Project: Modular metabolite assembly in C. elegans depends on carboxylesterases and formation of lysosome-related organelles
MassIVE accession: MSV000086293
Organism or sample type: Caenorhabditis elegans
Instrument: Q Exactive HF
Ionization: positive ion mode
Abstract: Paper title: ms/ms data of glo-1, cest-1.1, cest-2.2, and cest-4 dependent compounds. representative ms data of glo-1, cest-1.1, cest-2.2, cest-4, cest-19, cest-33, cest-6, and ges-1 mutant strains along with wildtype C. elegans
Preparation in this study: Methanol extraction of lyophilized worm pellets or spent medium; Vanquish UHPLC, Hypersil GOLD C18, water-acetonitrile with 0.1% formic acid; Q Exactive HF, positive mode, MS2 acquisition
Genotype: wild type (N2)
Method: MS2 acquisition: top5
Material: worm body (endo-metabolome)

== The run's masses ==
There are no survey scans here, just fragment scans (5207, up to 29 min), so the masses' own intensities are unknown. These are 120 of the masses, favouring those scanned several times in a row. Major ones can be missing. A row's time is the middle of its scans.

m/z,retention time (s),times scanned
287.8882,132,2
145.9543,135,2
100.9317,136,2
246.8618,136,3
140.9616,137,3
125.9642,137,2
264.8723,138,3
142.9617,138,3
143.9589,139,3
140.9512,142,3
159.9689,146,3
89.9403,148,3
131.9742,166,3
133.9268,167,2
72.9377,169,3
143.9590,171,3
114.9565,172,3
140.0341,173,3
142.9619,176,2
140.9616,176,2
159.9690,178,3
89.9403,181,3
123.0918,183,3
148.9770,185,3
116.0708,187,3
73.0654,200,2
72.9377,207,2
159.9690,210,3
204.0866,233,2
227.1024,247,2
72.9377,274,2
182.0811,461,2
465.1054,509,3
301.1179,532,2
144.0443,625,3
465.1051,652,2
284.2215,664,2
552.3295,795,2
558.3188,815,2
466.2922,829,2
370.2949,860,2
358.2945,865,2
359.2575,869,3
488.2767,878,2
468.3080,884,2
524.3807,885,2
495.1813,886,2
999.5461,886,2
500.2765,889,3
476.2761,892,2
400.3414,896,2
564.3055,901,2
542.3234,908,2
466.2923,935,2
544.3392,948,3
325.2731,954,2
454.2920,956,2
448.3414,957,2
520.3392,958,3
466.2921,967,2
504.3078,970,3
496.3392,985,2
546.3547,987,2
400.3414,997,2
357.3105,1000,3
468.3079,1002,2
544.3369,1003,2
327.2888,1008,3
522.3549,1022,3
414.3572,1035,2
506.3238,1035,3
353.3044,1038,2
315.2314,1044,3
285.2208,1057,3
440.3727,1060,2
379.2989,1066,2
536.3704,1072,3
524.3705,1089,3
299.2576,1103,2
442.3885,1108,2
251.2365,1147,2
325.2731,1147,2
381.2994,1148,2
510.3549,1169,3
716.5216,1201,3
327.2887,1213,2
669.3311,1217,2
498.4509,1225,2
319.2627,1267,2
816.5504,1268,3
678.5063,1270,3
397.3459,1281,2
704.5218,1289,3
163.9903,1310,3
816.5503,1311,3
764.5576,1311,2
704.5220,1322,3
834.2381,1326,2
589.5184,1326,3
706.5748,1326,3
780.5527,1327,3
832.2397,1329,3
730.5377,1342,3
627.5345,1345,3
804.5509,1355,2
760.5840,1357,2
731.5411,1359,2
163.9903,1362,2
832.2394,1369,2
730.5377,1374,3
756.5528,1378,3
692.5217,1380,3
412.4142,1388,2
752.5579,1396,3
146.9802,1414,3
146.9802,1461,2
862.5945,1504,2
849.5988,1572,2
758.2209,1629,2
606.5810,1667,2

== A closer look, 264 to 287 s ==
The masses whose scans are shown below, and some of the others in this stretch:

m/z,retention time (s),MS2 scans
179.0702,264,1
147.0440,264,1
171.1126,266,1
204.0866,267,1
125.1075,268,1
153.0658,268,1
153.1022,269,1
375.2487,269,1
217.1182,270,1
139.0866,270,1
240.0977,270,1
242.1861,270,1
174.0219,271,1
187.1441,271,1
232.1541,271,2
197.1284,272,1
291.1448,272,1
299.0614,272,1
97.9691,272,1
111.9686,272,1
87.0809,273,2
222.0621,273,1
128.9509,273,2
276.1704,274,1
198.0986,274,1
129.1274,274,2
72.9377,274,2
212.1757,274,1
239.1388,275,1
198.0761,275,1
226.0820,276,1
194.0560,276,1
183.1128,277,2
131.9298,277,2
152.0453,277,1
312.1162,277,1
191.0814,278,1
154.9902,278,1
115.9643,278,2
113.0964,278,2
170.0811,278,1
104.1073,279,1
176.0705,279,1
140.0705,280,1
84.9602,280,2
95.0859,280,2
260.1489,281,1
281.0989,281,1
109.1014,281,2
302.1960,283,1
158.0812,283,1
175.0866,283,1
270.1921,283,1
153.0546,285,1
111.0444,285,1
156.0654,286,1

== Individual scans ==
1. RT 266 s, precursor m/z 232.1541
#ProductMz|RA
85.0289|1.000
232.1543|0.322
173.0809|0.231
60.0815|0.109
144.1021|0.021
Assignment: Composition C11H22NO4+; not identified further.

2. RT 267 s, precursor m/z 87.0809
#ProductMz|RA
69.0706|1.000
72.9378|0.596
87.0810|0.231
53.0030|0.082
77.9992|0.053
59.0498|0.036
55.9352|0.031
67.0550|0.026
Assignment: Composition C5H11O+; not identified further.
Structure candidates for C5H10O [M+H]+, most likely first: Cyclopentanol, OC1CCCC1 (0.18); 2-methyl-3-buten-2-ol, C=CC(C)(C)O (0.05); 2-Methyltetrahydrofuran, CC1CCCO1 (0.05); 3-Methyl-3-buten-2-ol, (R)-, C=C(C)C(C)O (0.03); none of these (0.69)

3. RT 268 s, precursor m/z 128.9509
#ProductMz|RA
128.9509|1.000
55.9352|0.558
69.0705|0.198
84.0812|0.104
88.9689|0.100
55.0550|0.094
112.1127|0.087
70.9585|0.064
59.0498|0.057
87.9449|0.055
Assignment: No confident formula. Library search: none.

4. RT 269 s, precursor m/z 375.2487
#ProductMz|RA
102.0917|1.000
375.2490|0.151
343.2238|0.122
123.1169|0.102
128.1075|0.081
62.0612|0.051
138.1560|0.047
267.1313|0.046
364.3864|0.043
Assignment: Losses from the precursor: CH4O to 343.2238. Ion formula probably C18H35N2O6+.
Structure candidates for C18H34N2O6 [M+H]+, most likely first: C=C(C)OCCN(C)CCC(=O)OCCOC(=O)CCN(C)CCOC (0.17); none of these (0.83)

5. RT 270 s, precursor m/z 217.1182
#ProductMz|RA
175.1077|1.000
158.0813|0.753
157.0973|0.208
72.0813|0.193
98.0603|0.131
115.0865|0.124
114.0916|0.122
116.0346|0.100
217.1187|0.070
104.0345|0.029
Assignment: Likely formula C9H16N2O4 ([M+H]+, ion C9H17N2O4+).

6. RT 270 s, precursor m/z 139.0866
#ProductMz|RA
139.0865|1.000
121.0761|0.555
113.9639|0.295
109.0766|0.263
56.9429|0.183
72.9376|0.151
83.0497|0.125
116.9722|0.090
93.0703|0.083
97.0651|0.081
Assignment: Composition C7H11N2O+; not identified further.

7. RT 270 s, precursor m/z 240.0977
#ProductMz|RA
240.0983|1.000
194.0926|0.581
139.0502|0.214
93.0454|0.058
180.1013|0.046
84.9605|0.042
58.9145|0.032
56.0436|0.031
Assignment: Likely formula C10H13N3O4 ([M+H]+, ion C10H14N3O4+).
Structure candidates for C10H13N3O4 [M+H]+, most likely first: NC(Cn1c2c(c(=O)[nH]c1=O)CCC2)C(=O)O (0.17); none of these (0.83)

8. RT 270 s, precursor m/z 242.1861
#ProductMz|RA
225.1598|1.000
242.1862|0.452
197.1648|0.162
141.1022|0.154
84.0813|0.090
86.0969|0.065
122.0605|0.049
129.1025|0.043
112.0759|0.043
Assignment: Likely formula C12H23N3O2 ([M+H]+, ion C12H24N3O2+).
Structure candidates for C12H23N3O2 [M+H]+, most likely first: 3-(4-aminobutyl)-6-(2-methylpropyl)piperazine-2,5-dione, CC(C)CC1NC(=O)C(CCCCN)NC1=O (0.26); 3-(4-aminobutyl)-6-[(2S)-butan-2-yl]piperazine-2,5-dione, CCC(C)C1NC(=O)C(CCCCN)NC1=O (in silico) (0.10); none of these (0.64)

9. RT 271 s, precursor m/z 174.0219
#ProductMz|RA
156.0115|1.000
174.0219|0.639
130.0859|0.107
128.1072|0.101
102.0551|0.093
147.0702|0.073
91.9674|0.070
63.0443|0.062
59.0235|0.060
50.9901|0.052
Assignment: Losses from the precursor: H2O to 156.0115. Likely formula C6H7NO3S ([M+H]+, ion C6H8NO3S+).
Structure candidates for C6H7NO3S [M+H]+, most likely first: 2-(3-methyl-4-oxo-1,3-thiazolidin-2-ylidene)acetic acid, CN1C(=O)CSC1=CC(=O)O (0.11); none of these (0.89)

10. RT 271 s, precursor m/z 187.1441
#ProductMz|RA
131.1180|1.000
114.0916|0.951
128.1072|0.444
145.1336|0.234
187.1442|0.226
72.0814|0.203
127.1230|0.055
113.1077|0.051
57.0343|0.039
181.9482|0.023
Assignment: Likely formula C9H18N2O2 ([M+H]+, ion C9H19N2O2+).
Structure candidates for C9H18N2O2 [M+H]+, most likely first: N-(4-acetamidobutyl)propanamide, CCC(=O)NCCCCNC(C)=O (in silico) (0.23); none of these (0.77)

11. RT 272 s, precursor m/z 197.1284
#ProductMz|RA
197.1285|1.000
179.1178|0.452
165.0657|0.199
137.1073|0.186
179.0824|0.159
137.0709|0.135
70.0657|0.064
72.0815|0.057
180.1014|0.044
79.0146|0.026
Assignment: Losses from the precursor: H2O to 179.1178, C2H4O2 to 137.1073. Likely formula C10H16N2O2 ([M+H]+, ion C10H17N2O2+).

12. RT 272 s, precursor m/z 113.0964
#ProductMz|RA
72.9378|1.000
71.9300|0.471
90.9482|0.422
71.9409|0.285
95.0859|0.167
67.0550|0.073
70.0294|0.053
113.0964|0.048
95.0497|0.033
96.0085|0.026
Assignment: Losses from the precursor: H2O to 95.0859. Ion formula probably C7H13O+. Some main peaks are unassigned, so the spectrum may be mixed.

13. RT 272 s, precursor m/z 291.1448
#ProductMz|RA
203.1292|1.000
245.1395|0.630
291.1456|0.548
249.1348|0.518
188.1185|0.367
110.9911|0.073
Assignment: Losses from the precursor: C2H2O to 249.1348, CH2O2 to 245.1395. Likely formula C14H18N4O3 ([M+H]+, ion C14H19N4O3+).

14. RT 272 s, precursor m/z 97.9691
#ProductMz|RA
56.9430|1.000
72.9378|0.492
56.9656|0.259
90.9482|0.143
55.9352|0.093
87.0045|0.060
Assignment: Likely inorganic or metal-containing ion.

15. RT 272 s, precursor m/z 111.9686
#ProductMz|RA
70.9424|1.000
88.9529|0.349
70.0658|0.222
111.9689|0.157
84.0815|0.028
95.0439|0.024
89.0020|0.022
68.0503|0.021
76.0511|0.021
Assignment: Likely inorganic or metal-containing ion.

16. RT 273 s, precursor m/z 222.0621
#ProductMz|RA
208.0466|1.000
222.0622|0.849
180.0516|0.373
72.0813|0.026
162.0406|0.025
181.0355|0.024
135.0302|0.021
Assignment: Losses from the precursor: C2H2O to 180.0516. [M+H]+ of C8H7N5O3; a weak lead is COC(=O)c1cnc2nc(N)[nH]c(=O)c2n1 or something close to it.
Structure candidates for C8H7N5O3 [M+H]+, most likely first: COC(=O)c1cnc2nc(N)[nH]c(=O)c2n1 (0.33); none of these (0.67)

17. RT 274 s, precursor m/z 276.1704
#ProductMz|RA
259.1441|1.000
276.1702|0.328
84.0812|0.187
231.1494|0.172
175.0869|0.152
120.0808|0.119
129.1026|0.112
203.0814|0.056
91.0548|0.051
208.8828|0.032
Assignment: Composition C15H22N3O2+; not identified further. Likely class: Carboxylic acids and derivatives.
Structure candidates for C15H21N3O2 [M+H]+, most likely first: 3-(4-aminobutyl)-6-benzylpiperazine-2,5-dione, NCCCCC1NC(=O)C(Cc2ccccc2)NC1=O (0.35); none of these (0.65)

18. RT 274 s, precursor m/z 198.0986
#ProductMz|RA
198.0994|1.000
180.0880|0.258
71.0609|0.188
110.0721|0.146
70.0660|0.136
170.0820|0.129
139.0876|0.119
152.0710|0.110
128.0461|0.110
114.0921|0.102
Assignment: Ion formula probably C7H12N5O2+.
Structure candidates for C7H11N5O2 [M+H]+, most likely first: Cn1c(CO)cnc(NC(=N)N)c1=O (0.13); Nc1nc2c(c(=O)[nH]1)NC(CO)CN2 (0.10); none of these (0.77)

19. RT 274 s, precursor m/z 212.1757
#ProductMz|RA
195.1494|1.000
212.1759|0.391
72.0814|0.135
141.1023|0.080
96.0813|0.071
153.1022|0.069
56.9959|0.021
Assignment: Likely formula C11H21N3O ([M+H]+, ion C11H22N3O+).

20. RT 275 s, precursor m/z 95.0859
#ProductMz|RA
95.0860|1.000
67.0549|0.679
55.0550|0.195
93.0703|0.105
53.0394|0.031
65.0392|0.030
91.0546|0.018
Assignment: Composition C7H11+; not identified further.
Structure candidates for C7H12O [M+H-H2O]+, most likely first: 2E,4Z-Heptadien-1-ol, CCC=CC=CCO (0.13); none of these (0.87)

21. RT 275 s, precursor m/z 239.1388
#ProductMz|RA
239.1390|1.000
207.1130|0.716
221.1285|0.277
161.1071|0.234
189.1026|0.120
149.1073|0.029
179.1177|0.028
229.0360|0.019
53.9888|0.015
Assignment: Likely formula C12H18N2O3 ([M+H]+, ion C12H19N2O3+).

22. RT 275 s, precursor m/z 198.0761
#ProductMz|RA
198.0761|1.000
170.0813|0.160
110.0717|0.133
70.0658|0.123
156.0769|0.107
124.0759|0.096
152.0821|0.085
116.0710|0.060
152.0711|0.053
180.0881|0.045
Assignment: Losses from the precursor: CO to 170.0813, CH2O2 to 152.0711, C2H2O3 to 124.0759. Ion formula probably C9H12NO4+.

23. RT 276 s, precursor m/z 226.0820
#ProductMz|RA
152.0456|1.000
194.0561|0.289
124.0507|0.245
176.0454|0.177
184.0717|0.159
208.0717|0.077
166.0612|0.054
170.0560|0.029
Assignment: Likely formula C9H11N3O4 ([M+H]+, ion C9H12N3O4+).

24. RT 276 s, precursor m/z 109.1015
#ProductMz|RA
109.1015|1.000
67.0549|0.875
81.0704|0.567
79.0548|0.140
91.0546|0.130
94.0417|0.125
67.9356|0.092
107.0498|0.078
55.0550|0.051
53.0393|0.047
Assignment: Composition C8H13+; not identified further.

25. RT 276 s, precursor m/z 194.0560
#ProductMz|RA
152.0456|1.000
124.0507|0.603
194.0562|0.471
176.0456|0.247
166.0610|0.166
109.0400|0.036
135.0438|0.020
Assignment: Composition C8H8N3O3+; not identified further.

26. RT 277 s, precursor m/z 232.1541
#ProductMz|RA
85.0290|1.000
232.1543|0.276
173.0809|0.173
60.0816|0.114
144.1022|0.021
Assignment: [M]+ of CAR 4:0, C11H22NO4; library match, given at the level the spectrum supports.

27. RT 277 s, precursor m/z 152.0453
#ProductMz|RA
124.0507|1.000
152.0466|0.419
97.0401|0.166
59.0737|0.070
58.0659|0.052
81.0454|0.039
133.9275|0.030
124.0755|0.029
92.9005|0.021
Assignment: Likely formula C6H5N3O2 ([M+H]+, ion C6H6N3O2+).
Structure candidates for C6H5N3O2 [M+H]+, most likely first: 3-hydroxy-1H-imidazo[4,5-c]pyridin-2-one, O=c1[nH]c2ccncc2n1O (0.08); 5-isocyanato-2,3-dihydroimidazo[2,1-b][1,3]oxazole, O=C=Nc1cnc2n1CCO2 (0.07); 5,7-dihydro-3H-pyrrolo[2,3-d]pyrimidine-4,6-dione, O=C1Cc2c(nc[nH]c2=O)N1 (0.04); none of these (0.81)

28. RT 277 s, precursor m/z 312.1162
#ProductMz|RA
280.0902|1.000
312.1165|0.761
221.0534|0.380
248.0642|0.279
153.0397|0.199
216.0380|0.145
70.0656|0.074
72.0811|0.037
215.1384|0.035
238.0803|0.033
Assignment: Losses from the precursor: CH4O to 280.0902, C3H9NO2 to 221.0534. Fragments with one fitting formula: 70.0656 C4H8N+. No confident formula. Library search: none.

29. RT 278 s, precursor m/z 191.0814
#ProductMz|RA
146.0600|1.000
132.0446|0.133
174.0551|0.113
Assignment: Composition C10H11N2O2+; not identified further.
Structure candidates for C10H10N2O2 [M+H]+, most likely first: 2-(2-hydroxy-3H-indol-3-yl)acetamide, NC(=O)CC1C(O)=Nc2ccccc21 (0.18); 2-hydroxy-3,4-dihydroquinoline-4-carboxamide, NC(=O)C1CC(O)=Nc2ccccc21 (0.05); none of these (0.77)

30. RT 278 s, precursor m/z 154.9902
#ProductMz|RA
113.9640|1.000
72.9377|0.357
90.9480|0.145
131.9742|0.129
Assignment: Likely inorganic or metal-containing ion.

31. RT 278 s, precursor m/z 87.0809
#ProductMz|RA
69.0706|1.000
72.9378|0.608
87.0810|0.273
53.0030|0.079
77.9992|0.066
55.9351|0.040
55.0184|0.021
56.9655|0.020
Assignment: Composition C5H11O+; not identified further.
Structure candidates for C5H10O [M+H]+, most likely first: Cyclopentanol, OC1CCCC1 (0.18); 2-methyl-3-buten-2-ol, C=CC(C)(C)O (0.05); 2-Methyltetrahydrofuran, CC1CCCO1 (0.05); 3-Methyl-3-buten-2-ol, (R)-, C=C(C)C(C)O (0.03); none of these (0.69)

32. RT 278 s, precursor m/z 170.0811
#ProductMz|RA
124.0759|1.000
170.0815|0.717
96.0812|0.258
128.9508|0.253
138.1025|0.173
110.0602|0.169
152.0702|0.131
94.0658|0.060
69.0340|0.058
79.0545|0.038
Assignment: Composition C8H12NO3+; not identified further.

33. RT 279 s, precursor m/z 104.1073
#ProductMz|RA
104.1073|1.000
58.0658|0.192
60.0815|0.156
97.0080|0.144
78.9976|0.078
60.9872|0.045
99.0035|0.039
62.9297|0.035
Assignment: Losses from the precursor: C2H6O to 58.0658. [M]+ of C5H14NO; probably Choline, C[N+](C)(C)CCO or a near isomer.
Structure candidates for C5H14NO [M]+, most likely first: Choline, C[N+](C)(C)CCO (0.47); none of these (0.53)

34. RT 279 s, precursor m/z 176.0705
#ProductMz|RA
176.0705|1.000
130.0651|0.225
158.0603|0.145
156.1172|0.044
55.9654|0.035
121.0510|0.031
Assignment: Likely formula C10H9NO2 ([M+H]+, ion C10H10NO2+).
Structure candidates for C10H9NO2 [M+H]+, most likely first: 2-Methylquinoline-3,4-diol, Cc1nc2ccccc2c(O)c1O (0.07); 4-hydroxy-3-methyl-1H-quinolin-2-one, Cc1c(O)c2ccccc2[nH]c1=O (0.04); none of these (0.89)

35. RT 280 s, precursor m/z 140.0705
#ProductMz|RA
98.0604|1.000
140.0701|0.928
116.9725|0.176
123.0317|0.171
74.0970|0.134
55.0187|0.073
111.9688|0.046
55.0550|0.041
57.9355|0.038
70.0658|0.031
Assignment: Composition C7H10NO2+; not identified further.
Structure candidates for C7H11NO3 [M+H-H2O]+, most likely first: 2-oxo-1-pyrrolidinepropionate, O=C(O)CCN1CCCC1=O (0.44); none of these (0.56)

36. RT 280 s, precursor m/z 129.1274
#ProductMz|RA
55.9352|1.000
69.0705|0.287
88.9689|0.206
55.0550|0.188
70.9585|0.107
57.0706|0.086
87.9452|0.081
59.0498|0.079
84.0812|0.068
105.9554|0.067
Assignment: Likely formula C8H16O ([M+H]+, ion C8H17O+).

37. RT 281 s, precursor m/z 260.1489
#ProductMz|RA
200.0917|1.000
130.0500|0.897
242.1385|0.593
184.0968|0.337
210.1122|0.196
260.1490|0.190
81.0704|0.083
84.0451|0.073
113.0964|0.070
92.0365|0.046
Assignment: Likely formula C12H21NO5 ([M+H]+, ion C12H22NO5+). Likely class: Carboxylic acids and derivatives.

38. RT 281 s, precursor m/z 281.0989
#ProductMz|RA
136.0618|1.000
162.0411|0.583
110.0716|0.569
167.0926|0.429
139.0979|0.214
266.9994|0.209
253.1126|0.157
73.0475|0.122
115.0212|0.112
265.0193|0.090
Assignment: [M+H]+ of C10H12N6O4; best candidate, uncertain: 3-hydroxy-2-(7H-purin-6-ylcarbamoylamino)butanoic acid, CC(O)C(NC(=O)Nc1ncnc2nc[nH]c12)C(=O)O. This scan alone may not settle the call.
Structure candidates for C10H12N6O4 [M+H]+, most likely first: 3-hydroxy-2-(7H-purin-6-ylcarbamoylamino)butanoic acid, CC(O)C(NC(=O)Nc1ncnc2nc[nH]c12)C(=O)O (0.58); none of these (0.42)

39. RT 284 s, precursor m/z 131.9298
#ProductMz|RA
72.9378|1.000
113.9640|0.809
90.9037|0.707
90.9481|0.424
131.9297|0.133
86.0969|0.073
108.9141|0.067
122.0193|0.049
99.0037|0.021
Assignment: Likely inorganic or metal-containing ion.

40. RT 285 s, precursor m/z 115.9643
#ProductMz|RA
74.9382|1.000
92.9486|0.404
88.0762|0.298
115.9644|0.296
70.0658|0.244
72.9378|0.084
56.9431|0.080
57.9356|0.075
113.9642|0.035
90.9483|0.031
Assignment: Probably not a sample metabolite as such: nickel adduct ion, NiC2H4NO+.

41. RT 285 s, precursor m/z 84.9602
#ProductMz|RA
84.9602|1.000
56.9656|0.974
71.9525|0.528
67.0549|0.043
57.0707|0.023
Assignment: Likely inorganic or metal-containing ion.

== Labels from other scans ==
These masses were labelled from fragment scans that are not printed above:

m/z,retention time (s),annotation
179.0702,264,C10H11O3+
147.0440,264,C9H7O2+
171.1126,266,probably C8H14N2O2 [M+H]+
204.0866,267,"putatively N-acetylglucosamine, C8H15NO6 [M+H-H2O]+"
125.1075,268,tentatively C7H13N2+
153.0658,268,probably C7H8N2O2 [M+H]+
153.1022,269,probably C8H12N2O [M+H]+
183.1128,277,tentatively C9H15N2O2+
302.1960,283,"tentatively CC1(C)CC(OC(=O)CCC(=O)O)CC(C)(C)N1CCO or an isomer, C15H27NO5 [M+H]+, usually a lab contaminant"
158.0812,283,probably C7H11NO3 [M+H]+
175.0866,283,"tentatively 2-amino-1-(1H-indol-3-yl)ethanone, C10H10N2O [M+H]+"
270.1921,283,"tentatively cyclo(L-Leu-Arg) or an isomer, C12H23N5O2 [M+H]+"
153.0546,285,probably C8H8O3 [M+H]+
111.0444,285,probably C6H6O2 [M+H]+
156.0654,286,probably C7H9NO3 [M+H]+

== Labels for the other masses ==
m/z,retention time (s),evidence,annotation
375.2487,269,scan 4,tentatively C18H35N2O6+
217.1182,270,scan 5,probably C9H16N2O4 [M+H]+
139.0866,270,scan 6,C7H11N2O+
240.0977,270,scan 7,probably C10H13N3O4 [M+H]+
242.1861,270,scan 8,probably C12H23N3O2 [M+H]+
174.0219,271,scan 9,probably C6H7NO3S [M+H]+
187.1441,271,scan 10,probably C9H18N2O2 [M+H]+
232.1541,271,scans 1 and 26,"putatively CAR 4:0, C11H22NO4 [M]+"
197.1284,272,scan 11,probably C10H16N2O2 [M+H]+
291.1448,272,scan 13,probably C14H18N4O3 [M+H]+
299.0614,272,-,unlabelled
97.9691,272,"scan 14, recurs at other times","probably an inorganic or metal-containing ion (perhaps background, or a peak's tail)"
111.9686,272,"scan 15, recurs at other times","probably an inorganic or metal-containing ion (perhaps background, or a peak's tail)"
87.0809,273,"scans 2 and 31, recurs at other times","C5H11O+ (perhaps background, or a peak's tail)"
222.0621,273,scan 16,"tentatively COC(=O)c1cnc2nc(N)[nH]c(=O)c2n1 or an isomer, C8H7N5O3 [M+H]+"
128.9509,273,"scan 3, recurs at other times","unlabelled (perhaps background, or a peak's tail)"
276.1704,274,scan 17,C15H22N3O2+
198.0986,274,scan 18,tentatively C7H12N5O2+
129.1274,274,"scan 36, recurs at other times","probably C8H16O [M+H]+ (perhaps background, or a peak's tail)"
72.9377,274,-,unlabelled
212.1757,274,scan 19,probably C11H21N3O [M+H]+
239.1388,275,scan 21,probably C12H18N2O3 [M+H]+
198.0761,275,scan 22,tentatively C9H12NO4+
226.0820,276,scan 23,probably C9H11N3O4 [M+H]+
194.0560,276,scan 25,C8H8N3O3+
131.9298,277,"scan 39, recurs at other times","probably an inorganic or metal-containing ion (perhaps background, or a peak's tail)"
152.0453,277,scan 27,probably C6H5N3O2 [M+H]+
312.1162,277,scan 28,unlabelled
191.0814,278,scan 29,C10H11N2O2+
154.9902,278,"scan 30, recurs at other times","probably an inorganic or metal-containing ion (perhaps background, or a peak's tail)"
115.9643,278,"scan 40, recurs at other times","probably a nickel adduct ion (perhaps background, or a peak's tail)"
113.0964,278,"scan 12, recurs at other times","tentatively C7H13O+ (the spectrum may be mixed) (perhaps background, or a peak's tail)"
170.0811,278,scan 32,C8H12NO3+
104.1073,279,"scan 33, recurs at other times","likely Choline or an isomer, C5H14NO [M]+ (perhaps background, or a peak's tail)"
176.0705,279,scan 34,probably C10H9NO2 [M+H]+
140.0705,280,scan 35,C7H10NO2+
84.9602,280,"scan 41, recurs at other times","probably an inorganic or metal-containing ion (perhaps background, or a peak's tail)"
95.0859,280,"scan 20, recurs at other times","C7H11+ (perhaps background, or a peak's tail)"
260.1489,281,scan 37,probably C12H21NO5 [M+H]+
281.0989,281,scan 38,"tentatively 3-hydroxy-2-(7H-purin-6-ylcarbamoylamino)butanoic acid, C10H12N6O4 [M+H]+"
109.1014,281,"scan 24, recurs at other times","C8H13+ (perhaps background, or a peak's tail)"